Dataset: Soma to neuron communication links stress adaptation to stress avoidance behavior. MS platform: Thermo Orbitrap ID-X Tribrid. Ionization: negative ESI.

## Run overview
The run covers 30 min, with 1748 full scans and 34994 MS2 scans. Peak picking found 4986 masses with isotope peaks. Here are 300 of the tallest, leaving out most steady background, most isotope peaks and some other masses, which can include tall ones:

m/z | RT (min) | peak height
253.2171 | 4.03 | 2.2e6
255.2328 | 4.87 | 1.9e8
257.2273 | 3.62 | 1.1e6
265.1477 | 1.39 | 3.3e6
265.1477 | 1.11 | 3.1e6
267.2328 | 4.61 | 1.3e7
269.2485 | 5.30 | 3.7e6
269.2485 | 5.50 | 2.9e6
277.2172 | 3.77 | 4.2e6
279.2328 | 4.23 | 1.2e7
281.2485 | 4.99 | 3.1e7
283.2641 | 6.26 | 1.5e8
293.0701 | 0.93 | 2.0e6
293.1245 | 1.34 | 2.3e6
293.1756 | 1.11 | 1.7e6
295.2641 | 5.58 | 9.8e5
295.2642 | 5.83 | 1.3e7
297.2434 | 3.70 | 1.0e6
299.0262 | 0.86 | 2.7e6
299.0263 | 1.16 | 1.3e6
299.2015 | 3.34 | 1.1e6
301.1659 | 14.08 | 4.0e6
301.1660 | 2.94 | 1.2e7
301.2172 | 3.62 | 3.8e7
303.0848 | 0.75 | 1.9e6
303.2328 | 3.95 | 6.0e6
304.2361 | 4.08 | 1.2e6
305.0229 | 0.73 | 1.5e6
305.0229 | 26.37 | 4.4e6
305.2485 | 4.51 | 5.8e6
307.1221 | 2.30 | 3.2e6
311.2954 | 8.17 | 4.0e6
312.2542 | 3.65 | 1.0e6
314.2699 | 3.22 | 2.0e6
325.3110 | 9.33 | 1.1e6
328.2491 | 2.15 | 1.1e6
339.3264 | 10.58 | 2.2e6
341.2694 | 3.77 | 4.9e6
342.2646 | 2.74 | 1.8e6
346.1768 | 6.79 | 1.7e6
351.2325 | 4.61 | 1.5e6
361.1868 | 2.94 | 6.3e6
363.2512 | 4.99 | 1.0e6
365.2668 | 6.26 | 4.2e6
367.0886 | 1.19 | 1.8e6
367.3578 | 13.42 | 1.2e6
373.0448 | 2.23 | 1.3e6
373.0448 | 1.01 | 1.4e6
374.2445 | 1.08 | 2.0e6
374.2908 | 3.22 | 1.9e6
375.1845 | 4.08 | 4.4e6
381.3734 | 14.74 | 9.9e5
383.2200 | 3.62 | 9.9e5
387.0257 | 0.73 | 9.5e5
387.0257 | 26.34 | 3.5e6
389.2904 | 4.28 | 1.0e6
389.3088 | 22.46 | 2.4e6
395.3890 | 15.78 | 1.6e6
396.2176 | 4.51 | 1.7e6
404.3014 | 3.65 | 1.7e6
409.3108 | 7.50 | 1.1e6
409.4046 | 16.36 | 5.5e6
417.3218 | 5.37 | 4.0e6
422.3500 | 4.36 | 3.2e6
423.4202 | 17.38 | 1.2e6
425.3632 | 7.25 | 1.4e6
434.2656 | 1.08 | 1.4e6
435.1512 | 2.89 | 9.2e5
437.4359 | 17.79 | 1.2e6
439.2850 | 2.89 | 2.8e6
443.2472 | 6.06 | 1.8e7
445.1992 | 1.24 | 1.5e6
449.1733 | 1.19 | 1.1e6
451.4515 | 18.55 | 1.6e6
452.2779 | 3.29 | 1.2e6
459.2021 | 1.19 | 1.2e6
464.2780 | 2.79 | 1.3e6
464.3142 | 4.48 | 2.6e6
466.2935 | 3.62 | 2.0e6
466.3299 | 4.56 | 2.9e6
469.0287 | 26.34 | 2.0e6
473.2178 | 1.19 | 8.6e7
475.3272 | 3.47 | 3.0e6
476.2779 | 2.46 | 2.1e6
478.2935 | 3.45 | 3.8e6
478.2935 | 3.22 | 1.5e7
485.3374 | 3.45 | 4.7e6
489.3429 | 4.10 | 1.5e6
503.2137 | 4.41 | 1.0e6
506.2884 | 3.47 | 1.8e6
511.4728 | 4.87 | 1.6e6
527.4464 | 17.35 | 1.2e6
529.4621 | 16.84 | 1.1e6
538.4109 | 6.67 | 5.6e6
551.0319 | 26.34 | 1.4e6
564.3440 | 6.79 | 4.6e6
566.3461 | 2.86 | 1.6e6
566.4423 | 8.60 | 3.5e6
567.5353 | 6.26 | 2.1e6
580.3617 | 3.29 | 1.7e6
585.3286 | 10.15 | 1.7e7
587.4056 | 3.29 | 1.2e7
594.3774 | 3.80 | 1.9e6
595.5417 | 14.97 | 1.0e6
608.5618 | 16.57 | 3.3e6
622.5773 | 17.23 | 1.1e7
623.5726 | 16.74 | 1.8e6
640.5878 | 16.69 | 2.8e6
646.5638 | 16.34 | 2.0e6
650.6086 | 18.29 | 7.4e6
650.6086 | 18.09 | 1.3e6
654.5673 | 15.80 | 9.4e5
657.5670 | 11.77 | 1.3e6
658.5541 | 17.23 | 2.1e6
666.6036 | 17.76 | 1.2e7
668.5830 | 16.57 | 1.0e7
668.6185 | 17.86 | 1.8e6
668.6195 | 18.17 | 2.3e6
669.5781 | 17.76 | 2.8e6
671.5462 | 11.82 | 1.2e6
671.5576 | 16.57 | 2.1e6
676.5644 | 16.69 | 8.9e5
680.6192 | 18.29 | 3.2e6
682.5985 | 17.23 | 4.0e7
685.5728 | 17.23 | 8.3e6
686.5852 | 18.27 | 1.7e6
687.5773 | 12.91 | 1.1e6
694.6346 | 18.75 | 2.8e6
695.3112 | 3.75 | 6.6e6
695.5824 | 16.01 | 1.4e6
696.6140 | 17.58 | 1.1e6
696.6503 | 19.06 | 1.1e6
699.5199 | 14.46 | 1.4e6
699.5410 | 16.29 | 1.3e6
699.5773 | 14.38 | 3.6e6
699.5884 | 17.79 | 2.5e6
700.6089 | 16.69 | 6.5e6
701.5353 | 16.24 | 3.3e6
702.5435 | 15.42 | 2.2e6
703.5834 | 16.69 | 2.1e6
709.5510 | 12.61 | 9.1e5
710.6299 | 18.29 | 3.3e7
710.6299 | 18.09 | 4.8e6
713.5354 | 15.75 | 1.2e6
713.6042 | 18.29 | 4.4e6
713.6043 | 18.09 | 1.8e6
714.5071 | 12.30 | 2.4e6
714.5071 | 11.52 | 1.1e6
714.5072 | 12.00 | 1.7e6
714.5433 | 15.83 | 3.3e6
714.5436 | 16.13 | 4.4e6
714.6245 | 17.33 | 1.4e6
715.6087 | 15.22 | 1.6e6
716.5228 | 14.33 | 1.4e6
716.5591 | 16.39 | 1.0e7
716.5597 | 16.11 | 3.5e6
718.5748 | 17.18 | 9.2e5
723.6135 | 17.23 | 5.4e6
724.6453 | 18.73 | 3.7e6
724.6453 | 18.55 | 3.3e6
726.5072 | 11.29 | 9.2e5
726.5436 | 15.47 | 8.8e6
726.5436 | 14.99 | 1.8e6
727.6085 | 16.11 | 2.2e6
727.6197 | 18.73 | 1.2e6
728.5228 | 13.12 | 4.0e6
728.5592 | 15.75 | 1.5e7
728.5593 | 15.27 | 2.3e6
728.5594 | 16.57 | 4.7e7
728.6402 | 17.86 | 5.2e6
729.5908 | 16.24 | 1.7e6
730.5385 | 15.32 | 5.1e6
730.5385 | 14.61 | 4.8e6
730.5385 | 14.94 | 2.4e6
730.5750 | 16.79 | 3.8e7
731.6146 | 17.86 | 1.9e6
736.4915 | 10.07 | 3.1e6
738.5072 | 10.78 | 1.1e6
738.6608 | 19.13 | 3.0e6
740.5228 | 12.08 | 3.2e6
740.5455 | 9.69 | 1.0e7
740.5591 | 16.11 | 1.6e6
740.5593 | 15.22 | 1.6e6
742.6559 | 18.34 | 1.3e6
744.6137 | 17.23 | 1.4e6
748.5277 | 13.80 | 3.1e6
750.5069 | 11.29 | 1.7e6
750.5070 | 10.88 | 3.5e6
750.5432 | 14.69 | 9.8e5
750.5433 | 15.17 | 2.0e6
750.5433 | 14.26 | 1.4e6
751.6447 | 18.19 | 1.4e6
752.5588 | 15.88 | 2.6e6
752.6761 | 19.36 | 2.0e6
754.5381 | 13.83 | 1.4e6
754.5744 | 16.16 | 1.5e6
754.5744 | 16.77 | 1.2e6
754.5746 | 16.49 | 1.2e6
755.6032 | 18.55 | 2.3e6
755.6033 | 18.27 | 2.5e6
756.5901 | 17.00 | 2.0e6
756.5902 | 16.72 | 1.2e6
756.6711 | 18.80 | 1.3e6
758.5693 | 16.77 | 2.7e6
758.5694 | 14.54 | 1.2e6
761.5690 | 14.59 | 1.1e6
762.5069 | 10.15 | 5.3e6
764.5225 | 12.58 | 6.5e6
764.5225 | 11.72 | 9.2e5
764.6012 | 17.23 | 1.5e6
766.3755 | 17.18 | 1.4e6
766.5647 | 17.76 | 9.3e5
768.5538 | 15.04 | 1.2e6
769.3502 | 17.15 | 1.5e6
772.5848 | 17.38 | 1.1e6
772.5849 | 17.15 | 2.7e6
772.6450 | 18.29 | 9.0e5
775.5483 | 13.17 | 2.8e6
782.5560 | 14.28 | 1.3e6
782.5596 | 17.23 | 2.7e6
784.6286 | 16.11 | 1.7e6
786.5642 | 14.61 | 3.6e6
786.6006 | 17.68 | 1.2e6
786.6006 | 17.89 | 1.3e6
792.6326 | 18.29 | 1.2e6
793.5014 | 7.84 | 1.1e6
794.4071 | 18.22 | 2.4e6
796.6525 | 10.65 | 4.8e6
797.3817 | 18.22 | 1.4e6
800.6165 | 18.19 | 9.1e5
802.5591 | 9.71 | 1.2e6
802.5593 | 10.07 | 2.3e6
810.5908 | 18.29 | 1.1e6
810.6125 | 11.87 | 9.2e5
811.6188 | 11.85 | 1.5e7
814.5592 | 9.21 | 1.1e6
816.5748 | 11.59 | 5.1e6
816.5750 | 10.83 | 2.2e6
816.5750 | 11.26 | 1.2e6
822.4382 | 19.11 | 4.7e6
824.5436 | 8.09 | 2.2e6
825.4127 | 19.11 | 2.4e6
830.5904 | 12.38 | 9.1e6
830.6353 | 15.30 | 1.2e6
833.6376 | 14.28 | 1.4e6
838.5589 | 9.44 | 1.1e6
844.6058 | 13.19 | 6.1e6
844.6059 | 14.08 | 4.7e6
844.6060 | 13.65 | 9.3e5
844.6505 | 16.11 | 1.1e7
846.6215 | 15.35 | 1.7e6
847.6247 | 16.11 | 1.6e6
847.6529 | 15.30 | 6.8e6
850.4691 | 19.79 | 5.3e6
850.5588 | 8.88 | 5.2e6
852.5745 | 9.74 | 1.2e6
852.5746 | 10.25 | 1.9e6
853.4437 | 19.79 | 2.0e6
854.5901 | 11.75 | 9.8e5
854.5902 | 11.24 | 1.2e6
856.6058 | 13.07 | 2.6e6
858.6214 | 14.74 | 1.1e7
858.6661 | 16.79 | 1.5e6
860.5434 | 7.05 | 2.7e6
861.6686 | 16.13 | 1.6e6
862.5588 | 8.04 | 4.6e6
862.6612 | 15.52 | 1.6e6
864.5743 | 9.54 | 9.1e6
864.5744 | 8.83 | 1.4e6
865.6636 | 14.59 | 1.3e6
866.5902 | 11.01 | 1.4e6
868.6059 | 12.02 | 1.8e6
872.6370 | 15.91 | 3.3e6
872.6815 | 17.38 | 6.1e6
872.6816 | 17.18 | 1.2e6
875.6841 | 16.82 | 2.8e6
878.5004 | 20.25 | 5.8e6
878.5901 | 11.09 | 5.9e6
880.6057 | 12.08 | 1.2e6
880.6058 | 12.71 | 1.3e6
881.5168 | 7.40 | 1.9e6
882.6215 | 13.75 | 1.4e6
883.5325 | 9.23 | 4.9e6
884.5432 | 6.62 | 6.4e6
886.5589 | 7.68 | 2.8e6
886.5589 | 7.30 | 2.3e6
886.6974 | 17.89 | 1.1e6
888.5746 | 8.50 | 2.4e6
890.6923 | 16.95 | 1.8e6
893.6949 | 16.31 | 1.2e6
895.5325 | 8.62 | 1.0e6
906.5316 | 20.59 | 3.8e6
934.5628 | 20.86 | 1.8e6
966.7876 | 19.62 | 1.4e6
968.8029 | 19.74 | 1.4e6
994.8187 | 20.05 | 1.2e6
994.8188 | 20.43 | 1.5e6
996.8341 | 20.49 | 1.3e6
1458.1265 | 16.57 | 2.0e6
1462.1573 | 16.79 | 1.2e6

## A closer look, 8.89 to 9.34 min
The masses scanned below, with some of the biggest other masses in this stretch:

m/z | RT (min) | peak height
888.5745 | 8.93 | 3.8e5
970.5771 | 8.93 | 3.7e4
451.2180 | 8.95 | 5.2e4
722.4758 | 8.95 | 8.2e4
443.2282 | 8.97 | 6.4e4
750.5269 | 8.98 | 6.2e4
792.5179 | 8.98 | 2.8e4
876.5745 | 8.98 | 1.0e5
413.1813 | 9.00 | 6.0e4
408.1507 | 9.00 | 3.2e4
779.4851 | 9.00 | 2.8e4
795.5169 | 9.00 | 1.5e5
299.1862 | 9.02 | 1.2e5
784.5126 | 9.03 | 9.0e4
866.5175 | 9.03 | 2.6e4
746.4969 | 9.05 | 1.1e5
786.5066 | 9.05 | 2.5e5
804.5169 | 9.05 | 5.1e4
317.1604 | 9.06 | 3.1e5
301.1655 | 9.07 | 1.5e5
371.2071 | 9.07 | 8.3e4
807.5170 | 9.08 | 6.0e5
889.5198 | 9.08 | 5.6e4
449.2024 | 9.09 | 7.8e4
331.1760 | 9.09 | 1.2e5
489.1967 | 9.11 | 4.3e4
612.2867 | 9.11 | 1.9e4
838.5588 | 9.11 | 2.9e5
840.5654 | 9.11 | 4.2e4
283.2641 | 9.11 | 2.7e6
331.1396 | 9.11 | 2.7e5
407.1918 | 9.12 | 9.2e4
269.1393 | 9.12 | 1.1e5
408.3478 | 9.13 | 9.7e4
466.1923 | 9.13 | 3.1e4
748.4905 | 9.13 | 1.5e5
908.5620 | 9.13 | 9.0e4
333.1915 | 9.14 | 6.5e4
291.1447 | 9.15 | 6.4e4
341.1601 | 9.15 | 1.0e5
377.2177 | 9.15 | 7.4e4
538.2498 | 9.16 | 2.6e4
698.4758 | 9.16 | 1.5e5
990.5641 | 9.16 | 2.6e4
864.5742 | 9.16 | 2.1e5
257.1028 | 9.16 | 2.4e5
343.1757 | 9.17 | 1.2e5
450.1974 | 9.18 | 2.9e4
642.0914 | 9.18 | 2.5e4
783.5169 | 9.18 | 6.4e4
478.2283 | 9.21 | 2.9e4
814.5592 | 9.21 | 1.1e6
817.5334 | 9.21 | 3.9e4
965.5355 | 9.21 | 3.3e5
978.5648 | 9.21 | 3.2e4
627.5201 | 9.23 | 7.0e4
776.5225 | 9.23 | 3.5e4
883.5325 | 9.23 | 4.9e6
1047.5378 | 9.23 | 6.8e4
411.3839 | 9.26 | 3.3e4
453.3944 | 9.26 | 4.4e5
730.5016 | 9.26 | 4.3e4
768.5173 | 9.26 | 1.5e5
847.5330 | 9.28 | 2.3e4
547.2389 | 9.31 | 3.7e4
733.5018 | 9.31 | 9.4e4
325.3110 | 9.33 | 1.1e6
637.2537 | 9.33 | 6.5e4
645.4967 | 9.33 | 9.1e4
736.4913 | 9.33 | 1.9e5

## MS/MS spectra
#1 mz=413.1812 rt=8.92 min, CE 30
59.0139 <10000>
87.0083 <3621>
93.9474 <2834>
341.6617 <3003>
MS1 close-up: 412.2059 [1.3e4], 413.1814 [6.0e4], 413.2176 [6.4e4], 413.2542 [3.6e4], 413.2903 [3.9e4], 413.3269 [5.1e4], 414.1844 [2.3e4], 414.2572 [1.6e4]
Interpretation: Ion formula C20H29O9-; adduct and structure open. (p = 0.91).
Peaks: 59.0139 C2H3O2-; 87.0083 C3H3O3-

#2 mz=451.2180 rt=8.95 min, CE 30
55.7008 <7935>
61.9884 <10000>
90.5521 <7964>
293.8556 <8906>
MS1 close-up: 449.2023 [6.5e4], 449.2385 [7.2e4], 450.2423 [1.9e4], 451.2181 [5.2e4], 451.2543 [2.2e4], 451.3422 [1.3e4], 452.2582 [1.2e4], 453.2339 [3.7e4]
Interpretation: Ion formula probably C20H35O11-. Another ion of the same compound would help confirm this. Much of the strong signal is not assigned to this ion.

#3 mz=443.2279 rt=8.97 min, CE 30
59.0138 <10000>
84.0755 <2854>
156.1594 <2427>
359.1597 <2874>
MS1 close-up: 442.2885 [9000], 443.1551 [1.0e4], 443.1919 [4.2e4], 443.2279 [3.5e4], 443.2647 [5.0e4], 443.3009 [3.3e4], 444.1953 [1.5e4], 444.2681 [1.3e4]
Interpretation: Ion formula C22H35O9-; adduct and structure open. Another ion of the same compound would help confirm this. (p = 0.90).
Peaks: 59.0138 C2H3O2-

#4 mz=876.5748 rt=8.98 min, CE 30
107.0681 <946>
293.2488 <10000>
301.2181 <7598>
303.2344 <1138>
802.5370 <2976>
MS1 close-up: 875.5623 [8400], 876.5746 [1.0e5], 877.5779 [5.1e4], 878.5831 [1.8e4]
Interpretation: The fragments point to phosphatidylcholine: PC 19:2_20:5, C47H80NO8P, [M+CH3COO]-.
Peaks: 293.2488 C19H33O2-; 301.2181 C20H29O2-; 802.5370 C46H77NO8P- loss of C3H6O2

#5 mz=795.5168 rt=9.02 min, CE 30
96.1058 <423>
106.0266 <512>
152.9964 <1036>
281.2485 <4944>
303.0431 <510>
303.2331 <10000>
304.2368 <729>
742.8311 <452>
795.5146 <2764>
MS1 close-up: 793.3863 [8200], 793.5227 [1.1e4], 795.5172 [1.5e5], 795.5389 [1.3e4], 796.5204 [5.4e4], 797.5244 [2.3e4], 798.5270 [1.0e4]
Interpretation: [M-H]- of PG 18:1_20:4, C44H77O10P (rule-based lipid annotation). Chain lengths come from the fragments; sn-positions and double-bond positions are open.
Peaks: 152.9964 C3H6O5P-; 281.2485 C18H33O2-; 303.0431 C15H12O5P-; 303.2331 C20H31O2-; 795.5146 C44H76O10P- precursor

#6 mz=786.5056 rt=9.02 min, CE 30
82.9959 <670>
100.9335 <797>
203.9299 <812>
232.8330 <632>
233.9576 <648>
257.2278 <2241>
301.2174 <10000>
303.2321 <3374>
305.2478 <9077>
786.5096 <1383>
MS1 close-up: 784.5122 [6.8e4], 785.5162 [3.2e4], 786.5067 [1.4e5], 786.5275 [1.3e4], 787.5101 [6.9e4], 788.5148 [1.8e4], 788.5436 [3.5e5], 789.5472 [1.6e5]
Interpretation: Ion C45H73NO8P-, likely [M-H]- of C45H74NO8P; structure open. (p = 0.97).
Peaks: 257.2278 C19H29-; 301.2174 C20H29O2-; 303.2321 C20H31O2-; 305.2478 C20H33O2-; 786.5096 C45H73NO8P- precursor

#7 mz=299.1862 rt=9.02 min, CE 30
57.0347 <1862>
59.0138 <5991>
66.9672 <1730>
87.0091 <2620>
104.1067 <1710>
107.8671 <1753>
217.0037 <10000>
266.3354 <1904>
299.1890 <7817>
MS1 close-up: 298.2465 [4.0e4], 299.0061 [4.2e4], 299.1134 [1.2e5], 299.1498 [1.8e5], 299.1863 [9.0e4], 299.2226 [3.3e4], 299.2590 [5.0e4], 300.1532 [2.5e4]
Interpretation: Formula: undetermined. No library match. The spectrum may be mixed.

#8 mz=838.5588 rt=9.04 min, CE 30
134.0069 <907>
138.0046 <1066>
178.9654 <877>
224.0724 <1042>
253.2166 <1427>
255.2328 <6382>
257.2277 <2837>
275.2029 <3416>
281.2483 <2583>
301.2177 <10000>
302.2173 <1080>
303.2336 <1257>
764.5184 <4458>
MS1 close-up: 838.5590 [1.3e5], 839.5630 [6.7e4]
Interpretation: Ion formula C46H81NO10P-; adduct and structure open. (p = 1.00). Likely class: Glycerophospholipids.
Peaks: 138.0046 C2H4NO6-; 224.0724 C14H10NO2-; 253.2166 C16H29O2-; 255.2328 C16H31O2-; 257.2277 C19H29-; 281.2483 C18H33O2-; 301.2177 C20H29O2-; 303.2336 C20H31O2-

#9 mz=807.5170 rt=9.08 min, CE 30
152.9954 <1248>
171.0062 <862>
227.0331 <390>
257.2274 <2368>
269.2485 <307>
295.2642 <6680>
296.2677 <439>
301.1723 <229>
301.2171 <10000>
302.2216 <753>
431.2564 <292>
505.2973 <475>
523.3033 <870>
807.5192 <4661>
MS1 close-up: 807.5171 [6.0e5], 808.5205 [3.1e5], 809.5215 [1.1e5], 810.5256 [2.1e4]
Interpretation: phosphatidylglycerol (or its isomer BMP); PG 19:1_20:5; C45H77O10P; [M-H]-.
Peaks: 152.9954 C3H6O5P-; 171.0062 C3H8O6P-; 257.2274 C19H29-; 295.2642 C19H35O2-; 301.2171 C20H29O2-; 523.3033 C25H48O9P-; 807.5192 C45H76O10P- precursor

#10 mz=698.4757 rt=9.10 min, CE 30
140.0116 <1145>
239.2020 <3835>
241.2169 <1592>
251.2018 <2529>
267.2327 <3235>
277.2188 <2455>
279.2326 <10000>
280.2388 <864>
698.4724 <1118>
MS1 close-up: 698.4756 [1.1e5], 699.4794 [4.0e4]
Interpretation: Fragments are those of a phosphatidylethanolamine. Mass fits PE 33:3, C38H70NO8P, as [M-H]-.
Peaks: 140.0116 C2H7NO4P-; 239.2020 C15H27O2-; 241.2169 C15H29O2-; 251.2018 C16H27O2-; 267.2327 C17H31O2-; 279.2326 C18H31O2-; 698.4724 C38H69NO8P- precursor

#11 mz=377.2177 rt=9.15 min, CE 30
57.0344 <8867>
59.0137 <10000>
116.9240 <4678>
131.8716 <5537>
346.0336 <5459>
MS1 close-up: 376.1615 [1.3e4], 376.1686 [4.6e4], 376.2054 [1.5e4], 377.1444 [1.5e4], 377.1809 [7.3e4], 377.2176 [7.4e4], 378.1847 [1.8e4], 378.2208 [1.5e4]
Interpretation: Ion formula C18H33O8-; adduct and structure open. (p = 0.94).
Peaks: 57.0344 C3H5O-; 59.0137 C2H3O2-

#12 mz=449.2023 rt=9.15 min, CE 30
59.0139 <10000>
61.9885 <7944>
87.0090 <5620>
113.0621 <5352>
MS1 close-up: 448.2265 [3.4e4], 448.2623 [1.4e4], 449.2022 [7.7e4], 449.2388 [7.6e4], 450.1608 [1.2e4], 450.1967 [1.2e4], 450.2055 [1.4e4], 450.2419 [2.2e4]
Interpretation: Ion formula C20H33O11-; adduct and structure open. Another ion of the same compound would help confirm this. (p = 0.93).
Peaks: 59.0139 C2H3O2-; 87.0090 C3H3O3-

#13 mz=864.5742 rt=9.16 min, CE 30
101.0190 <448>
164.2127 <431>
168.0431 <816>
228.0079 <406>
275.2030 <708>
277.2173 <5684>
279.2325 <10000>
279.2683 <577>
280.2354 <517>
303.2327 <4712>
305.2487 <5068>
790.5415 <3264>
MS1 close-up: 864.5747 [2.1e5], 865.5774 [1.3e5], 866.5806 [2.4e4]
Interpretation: Level 3: PC 38:6 | C46H80NO8P | [M+CH3COO]-.
Peaks: 168.0431 C4H11NO4P-; 277.2173 C18H29O2-; 279.2325 C18H31O2-; 279.2683 C19H35O-; 303.2327 C20H31O2-; 305.2487 C20H33O2-

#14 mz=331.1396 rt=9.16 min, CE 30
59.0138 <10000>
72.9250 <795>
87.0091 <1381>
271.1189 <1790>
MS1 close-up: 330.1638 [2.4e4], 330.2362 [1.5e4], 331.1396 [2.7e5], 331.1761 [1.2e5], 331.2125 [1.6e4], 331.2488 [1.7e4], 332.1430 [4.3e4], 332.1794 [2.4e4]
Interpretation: Ion formula C15H23O8-; adduct and structure open. (p = 0.99).
Peaks: 59.0138 C2H3O2-; 87.0091 C3H3O3-; 271.1189 C13H19O6- loss of C2H4O2

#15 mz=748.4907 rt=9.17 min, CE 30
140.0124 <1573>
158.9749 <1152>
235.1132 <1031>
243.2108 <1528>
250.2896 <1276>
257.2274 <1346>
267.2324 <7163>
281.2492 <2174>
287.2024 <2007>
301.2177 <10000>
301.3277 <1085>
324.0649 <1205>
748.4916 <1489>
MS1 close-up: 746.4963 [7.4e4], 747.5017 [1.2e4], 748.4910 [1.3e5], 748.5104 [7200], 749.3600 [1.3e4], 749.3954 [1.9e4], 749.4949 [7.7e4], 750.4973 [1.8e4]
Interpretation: Lipid: PE 17:1_20:5 (C42H72NO8P, [M-H]-).
Peaks: 140.0124 C2H7NO4P-; 235.1132 C17H15O-; 243.2108 C18H27-; 257.2274 C19H29-; 267.2324 C17H31O2-; 281.2492 C18H33O2-; 287.2024 C19H27O2-; 301.2177 C20H29O2-; 324.0649 C14H15NO6P-; 748.4916 C42H71NO8P- precursor

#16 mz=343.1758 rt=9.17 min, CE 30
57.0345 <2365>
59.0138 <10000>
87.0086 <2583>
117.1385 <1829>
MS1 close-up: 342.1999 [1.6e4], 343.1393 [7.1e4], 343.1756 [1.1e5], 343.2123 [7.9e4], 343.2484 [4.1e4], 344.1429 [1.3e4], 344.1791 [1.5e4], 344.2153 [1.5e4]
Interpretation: Ion formula C17H27O7-; adduct and structure open. (p = 0.97).
Peaks: 57.0345 C3H5O-; 59.0138 C2H3O2-; 87.0086 C3H3O3-

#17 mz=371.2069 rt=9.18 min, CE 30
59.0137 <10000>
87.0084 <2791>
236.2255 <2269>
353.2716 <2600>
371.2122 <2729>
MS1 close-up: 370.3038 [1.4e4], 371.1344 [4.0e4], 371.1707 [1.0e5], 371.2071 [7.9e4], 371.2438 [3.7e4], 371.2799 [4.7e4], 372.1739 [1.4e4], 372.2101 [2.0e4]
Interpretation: Ion formula C19H31O7-; adduct and structure open. (p = 0.94).
Peaks: 59.0137 C2H3O2-; 87.0084 C3H3O3-

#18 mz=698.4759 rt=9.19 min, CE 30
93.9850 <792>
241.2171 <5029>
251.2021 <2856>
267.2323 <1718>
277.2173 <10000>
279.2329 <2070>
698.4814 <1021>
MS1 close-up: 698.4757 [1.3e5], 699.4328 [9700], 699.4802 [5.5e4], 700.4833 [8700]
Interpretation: Ion C38H69NO8P-, likely [M-H]- of C38H70NO8P; structure open. (p = 0.99). Likely class: Glycerophospholipids.
Peaks: 241.2171 C15H29O2-; 251.2021 C16H27O2-; 267.2323 C17H31O2-; 277.2173 C18H29O2-; 279.2329 C18H31O2-; 698.4814 C38H69NO8P- precursor

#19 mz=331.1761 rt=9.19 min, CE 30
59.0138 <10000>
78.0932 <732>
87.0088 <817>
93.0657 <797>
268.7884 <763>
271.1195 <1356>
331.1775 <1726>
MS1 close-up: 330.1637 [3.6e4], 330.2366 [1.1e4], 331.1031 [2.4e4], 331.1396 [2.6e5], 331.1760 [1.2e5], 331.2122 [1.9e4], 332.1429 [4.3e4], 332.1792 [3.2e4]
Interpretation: Ion formula C16H27O7-; adduct and structure open. (p = 0.98).
Peaks: 59.0138 C2H3O2-; 87.0088 C3H3O3-; 271.1195 C13H19O6- loss of C3H8O; 331.1775 C16H27O7- precursor

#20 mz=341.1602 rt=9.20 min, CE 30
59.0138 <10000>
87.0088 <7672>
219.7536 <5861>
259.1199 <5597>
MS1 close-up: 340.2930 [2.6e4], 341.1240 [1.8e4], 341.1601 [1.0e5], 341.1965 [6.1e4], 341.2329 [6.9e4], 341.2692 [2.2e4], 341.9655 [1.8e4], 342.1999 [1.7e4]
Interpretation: Ion formula C17H25O7-; adduct and structure open. (p = 0.92).
Peaks: 59.0138 C2H3O2-; 87.0088 C3H3O3-

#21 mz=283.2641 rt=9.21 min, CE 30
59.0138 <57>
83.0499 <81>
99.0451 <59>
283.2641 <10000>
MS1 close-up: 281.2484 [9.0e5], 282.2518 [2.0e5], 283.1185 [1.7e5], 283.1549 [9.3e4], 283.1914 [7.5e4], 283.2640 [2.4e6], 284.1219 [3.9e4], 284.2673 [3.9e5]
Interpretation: Ion formula C18H35O2-; adduct and structure open. Possibly formed in the source. (p = 0.99).
Peaks: 59.0138 C2H3O2-; 83.0499 C5H7O-; 99.0451 C5H7O2- loss of C13H28; 283.2641 C18H35O2- precursor

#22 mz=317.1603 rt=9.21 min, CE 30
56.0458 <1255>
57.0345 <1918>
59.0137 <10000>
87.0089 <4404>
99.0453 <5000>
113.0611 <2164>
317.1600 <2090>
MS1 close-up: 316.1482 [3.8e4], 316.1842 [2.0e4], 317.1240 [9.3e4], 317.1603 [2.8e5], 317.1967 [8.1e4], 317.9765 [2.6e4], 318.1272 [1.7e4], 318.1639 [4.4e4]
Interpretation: Ion formula C15H25O7-; adduct and structure open. (p = 0.92).
Peaks: 57.0345 C3H5O-; 59.0137 C2H3O2-; 87.0089 C3H3O3-; 99.0453 C5H7O2-; 113.0611 C6H9O2-; 317.1600 C15H25O7- precursor

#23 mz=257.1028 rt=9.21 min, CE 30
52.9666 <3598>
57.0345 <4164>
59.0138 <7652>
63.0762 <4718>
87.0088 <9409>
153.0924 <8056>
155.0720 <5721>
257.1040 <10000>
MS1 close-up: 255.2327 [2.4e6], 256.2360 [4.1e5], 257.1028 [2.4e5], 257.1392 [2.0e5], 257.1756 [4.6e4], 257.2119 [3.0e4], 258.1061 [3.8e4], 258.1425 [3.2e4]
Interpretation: Ion formula C12H17O6-; adduct and structure open. (p = 0.99).
Peaks: 57.0345 C3H5O-; 59.0138 C2H3O2- loss of C10H14O4; 87.0088 C3H3O3- loss of C9H14O3; 153.0924 C9H13O2- loss of C3H4O4; 155.0720 C8H11O3- loss of C4H6O3; 257.1040 C12H17O6- precursor

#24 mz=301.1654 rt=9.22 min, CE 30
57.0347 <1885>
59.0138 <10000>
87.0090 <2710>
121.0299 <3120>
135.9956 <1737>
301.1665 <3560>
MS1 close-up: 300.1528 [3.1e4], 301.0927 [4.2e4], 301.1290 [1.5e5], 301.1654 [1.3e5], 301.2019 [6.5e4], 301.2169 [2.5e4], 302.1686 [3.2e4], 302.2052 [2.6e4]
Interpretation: Ion formula C15H25O6-; adduct and structure open. (p = 0.98).
Peaks: 57.0347 C3H5O-; 59.0138 C2H3O2-; 87.0090 C3H3O3-; 121.0299 C7H5O2-; 301.1665 C15H25O6- precursor

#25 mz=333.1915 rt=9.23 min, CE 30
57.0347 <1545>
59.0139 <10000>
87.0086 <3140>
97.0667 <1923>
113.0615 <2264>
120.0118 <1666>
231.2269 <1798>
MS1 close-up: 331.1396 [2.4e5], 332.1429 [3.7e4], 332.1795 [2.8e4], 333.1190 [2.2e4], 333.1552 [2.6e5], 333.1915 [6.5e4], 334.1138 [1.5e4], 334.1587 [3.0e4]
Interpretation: Ion formula C16H29O7-; adduct and structure open. Another ion of the same compound would help confirm this. (p = 0.96).
Peaks: 57.0347 C3H5O-; 59.0139 C2H3O2-; 87.0086 C3H3O3-; 97.0667 C6H9O-; 113.0615 C6H9O2-

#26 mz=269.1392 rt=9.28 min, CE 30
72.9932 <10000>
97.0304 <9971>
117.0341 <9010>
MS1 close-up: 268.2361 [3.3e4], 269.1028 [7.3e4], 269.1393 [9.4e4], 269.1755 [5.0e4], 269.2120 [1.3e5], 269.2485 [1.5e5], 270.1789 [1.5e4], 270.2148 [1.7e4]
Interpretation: Ion formula probably C14H21O5-. (p = 0.86) The spectrum may be mixed.
Peaks: 72.9932 C2HO3- loss of C12H20O2; 97.0304 C5H5O2- loss of C9H16O3; 117.0341 C8H5O-

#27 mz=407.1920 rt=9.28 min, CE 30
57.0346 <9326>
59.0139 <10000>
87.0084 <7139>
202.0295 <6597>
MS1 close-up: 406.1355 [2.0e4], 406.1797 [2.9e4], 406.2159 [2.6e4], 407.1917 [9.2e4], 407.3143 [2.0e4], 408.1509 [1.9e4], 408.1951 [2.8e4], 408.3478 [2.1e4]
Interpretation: Ion formula probably C18H31O10-. (p = 0.53).
Peaks: 57.0346 C3H5O-; 59.0139 C2H3O2-; 87.0084 C3H3O3-

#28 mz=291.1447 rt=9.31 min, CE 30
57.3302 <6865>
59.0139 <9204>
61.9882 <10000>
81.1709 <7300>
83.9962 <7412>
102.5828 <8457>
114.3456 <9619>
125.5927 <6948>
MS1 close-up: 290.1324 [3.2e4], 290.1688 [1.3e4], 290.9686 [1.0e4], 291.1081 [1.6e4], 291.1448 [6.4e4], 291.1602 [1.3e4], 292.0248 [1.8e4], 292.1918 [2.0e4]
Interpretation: Ion formula C13H23O7-; adduct and structure open. Another ion of the same compound would help confirm this. Much of the strong signal is not assigned to this ion.

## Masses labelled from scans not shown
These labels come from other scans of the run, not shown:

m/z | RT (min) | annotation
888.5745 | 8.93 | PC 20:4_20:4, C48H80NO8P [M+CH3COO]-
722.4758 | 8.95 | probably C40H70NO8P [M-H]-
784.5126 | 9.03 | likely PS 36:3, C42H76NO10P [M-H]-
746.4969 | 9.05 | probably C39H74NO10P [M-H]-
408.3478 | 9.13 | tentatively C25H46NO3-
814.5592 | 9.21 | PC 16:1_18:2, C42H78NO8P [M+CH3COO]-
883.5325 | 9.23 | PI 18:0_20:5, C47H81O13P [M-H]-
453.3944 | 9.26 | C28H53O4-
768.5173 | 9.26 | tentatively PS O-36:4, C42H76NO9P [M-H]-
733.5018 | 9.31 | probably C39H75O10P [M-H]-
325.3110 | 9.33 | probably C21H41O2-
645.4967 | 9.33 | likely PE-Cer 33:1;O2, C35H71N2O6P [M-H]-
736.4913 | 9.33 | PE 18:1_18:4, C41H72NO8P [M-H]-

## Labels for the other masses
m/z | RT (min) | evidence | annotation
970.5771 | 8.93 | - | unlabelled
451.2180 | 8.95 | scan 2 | tentatively C20H35O11- (the spectrum may be mixed)
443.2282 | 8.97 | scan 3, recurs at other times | probably C22H35O9- (perhaps background, or a peak's tail)
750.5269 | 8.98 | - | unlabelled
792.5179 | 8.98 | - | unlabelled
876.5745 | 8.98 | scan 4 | PC 19:2_20:5, C47H80NO8P [M+CH3COO]-
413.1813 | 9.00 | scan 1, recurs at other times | C20H29O9- (perhaps background, or a peak's tail)
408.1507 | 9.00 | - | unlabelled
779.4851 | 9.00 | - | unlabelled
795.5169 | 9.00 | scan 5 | PG 18:1_20:4 or its isomer BMP, C44H77O10P [M-H]-
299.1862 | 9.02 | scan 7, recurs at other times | unlabelled (perhaps background, or a peak's tail)
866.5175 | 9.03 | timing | probably [M-H+CH3COONa]- of the molecule that gives 784.5126 (likely PS 36:3)
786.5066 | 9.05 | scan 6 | probably C45H74NO8P [M-H]-
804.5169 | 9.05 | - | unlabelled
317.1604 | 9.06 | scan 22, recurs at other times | C15H25O7- (perhaps background, or a peak's tail)
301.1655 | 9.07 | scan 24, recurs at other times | C15H25O6- (perhaps background, or a peak's tail)
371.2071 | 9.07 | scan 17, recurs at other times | C19H31O7- (perhaps background, or a peak's tail)
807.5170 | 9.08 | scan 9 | PG 19:1_20:5 or its isomer BMP, C45H77O10P [M-H]-
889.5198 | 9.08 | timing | probably [M-H+CH3COONa]- of the molecule that gives 807.5170 (PG 19:1_20:5 or its isomer BMP)
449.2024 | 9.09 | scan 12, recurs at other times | probably C20H33O11- (perhaps background, or a peak's tail)
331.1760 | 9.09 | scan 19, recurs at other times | C16H27O7- (perhaps background, or a peak's tail)
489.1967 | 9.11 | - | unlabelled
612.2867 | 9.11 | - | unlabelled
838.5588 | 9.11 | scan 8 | C46H81NO10P-
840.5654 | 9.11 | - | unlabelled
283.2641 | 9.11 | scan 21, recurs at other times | C18H35O2- (perhaps background, or a peak's tail)
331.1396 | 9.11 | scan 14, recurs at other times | C15H23O8- (perhaps background, or a peak's tail)
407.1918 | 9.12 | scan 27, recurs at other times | tentatively C18H31O10- (perhaps background, or a peak's tail)
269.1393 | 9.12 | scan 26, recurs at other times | tentatively C14H21O5- (the spectrum may be mixed) (perhaps background, or a peak's tail)
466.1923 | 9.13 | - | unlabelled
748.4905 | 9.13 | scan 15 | PE 17:1_20:5, C42H72NO8P [M-H]-
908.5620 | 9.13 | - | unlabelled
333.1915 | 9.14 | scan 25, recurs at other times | probably C16H29O7- (perhaps background, or a peak's tail)
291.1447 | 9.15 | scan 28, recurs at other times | probably C13H23O7- (the spectrum may be mixed) (perhaps background, or a peak's tail)
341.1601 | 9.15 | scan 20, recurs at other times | C17H25O7- (perhaps background, or a peak's tail)
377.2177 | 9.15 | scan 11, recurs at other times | C18H33O8- (perhaps background, or a peak's tail)
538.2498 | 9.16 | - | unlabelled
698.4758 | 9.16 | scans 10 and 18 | PE 33:3, C38H70NO8P [M-H]-
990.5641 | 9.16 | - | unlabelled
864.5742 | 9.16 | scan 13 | PC 38:6, C46H80NO8P [M+CH3COO]-
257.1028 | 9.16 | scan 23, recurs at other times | C12H17O6- (perhaps background, or a peak's tail)
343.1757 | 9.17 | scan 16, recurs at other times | C17H27O7- (perhaps background, or a peak's tail)
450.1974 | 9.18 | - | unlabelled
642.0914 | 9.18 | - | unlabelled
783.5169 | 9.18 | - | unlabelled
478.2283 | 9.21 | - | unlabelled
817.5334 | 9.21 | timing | probably [M+NO3]- of the molecule that gives 814.5592 (PC 16:1_18:2)
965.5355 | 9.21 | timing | probably [M-H+CH3COONa]- of the molecule that gives 883.5325 (PI 18:0_20:5)
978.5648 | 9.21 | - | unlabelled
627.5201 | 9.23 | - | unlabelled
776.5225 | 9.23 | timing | probably [M+Na-2H]- of the molecule that gives 814.5592 (PC 16:1_18:2)
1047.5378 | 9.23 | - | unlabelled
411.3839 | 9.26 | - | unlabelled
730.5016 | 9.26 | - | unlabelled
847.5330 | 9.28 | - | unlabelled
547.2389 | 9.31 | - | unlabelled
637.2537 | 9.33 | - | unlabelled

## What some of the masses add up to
- At 9.03 min, 2 masses probably come from one molecule, likely PS 36:3 (C42H76NO10P): 784.5126 [M-H]- and 866.5175 [M-H+CH3COONa]-.
- At 9.08 min, 2 masses probably come from one molecule, PG 19:1_20:5 or its isomer BMP (C45H77O10P): 807.5170 [M-H]- and 889.5198 [M-H+CH3COONa]-.
- At 9.21 min, 3 masses probably come from one molecule, PC 16:1_18:2 (C42H78NO8P): 814.5592 [M+CH3COO]-, 817.5334 [M+NO3]- and 776.5225 [M+Na-2H]-.
- At 9.23 min, 2 masses probably come from one molecule, PI 18:0_20:5 (C47H81O13P): 883.5325 [M-H]- and 965.5355 [M-H+CH3COONa]-.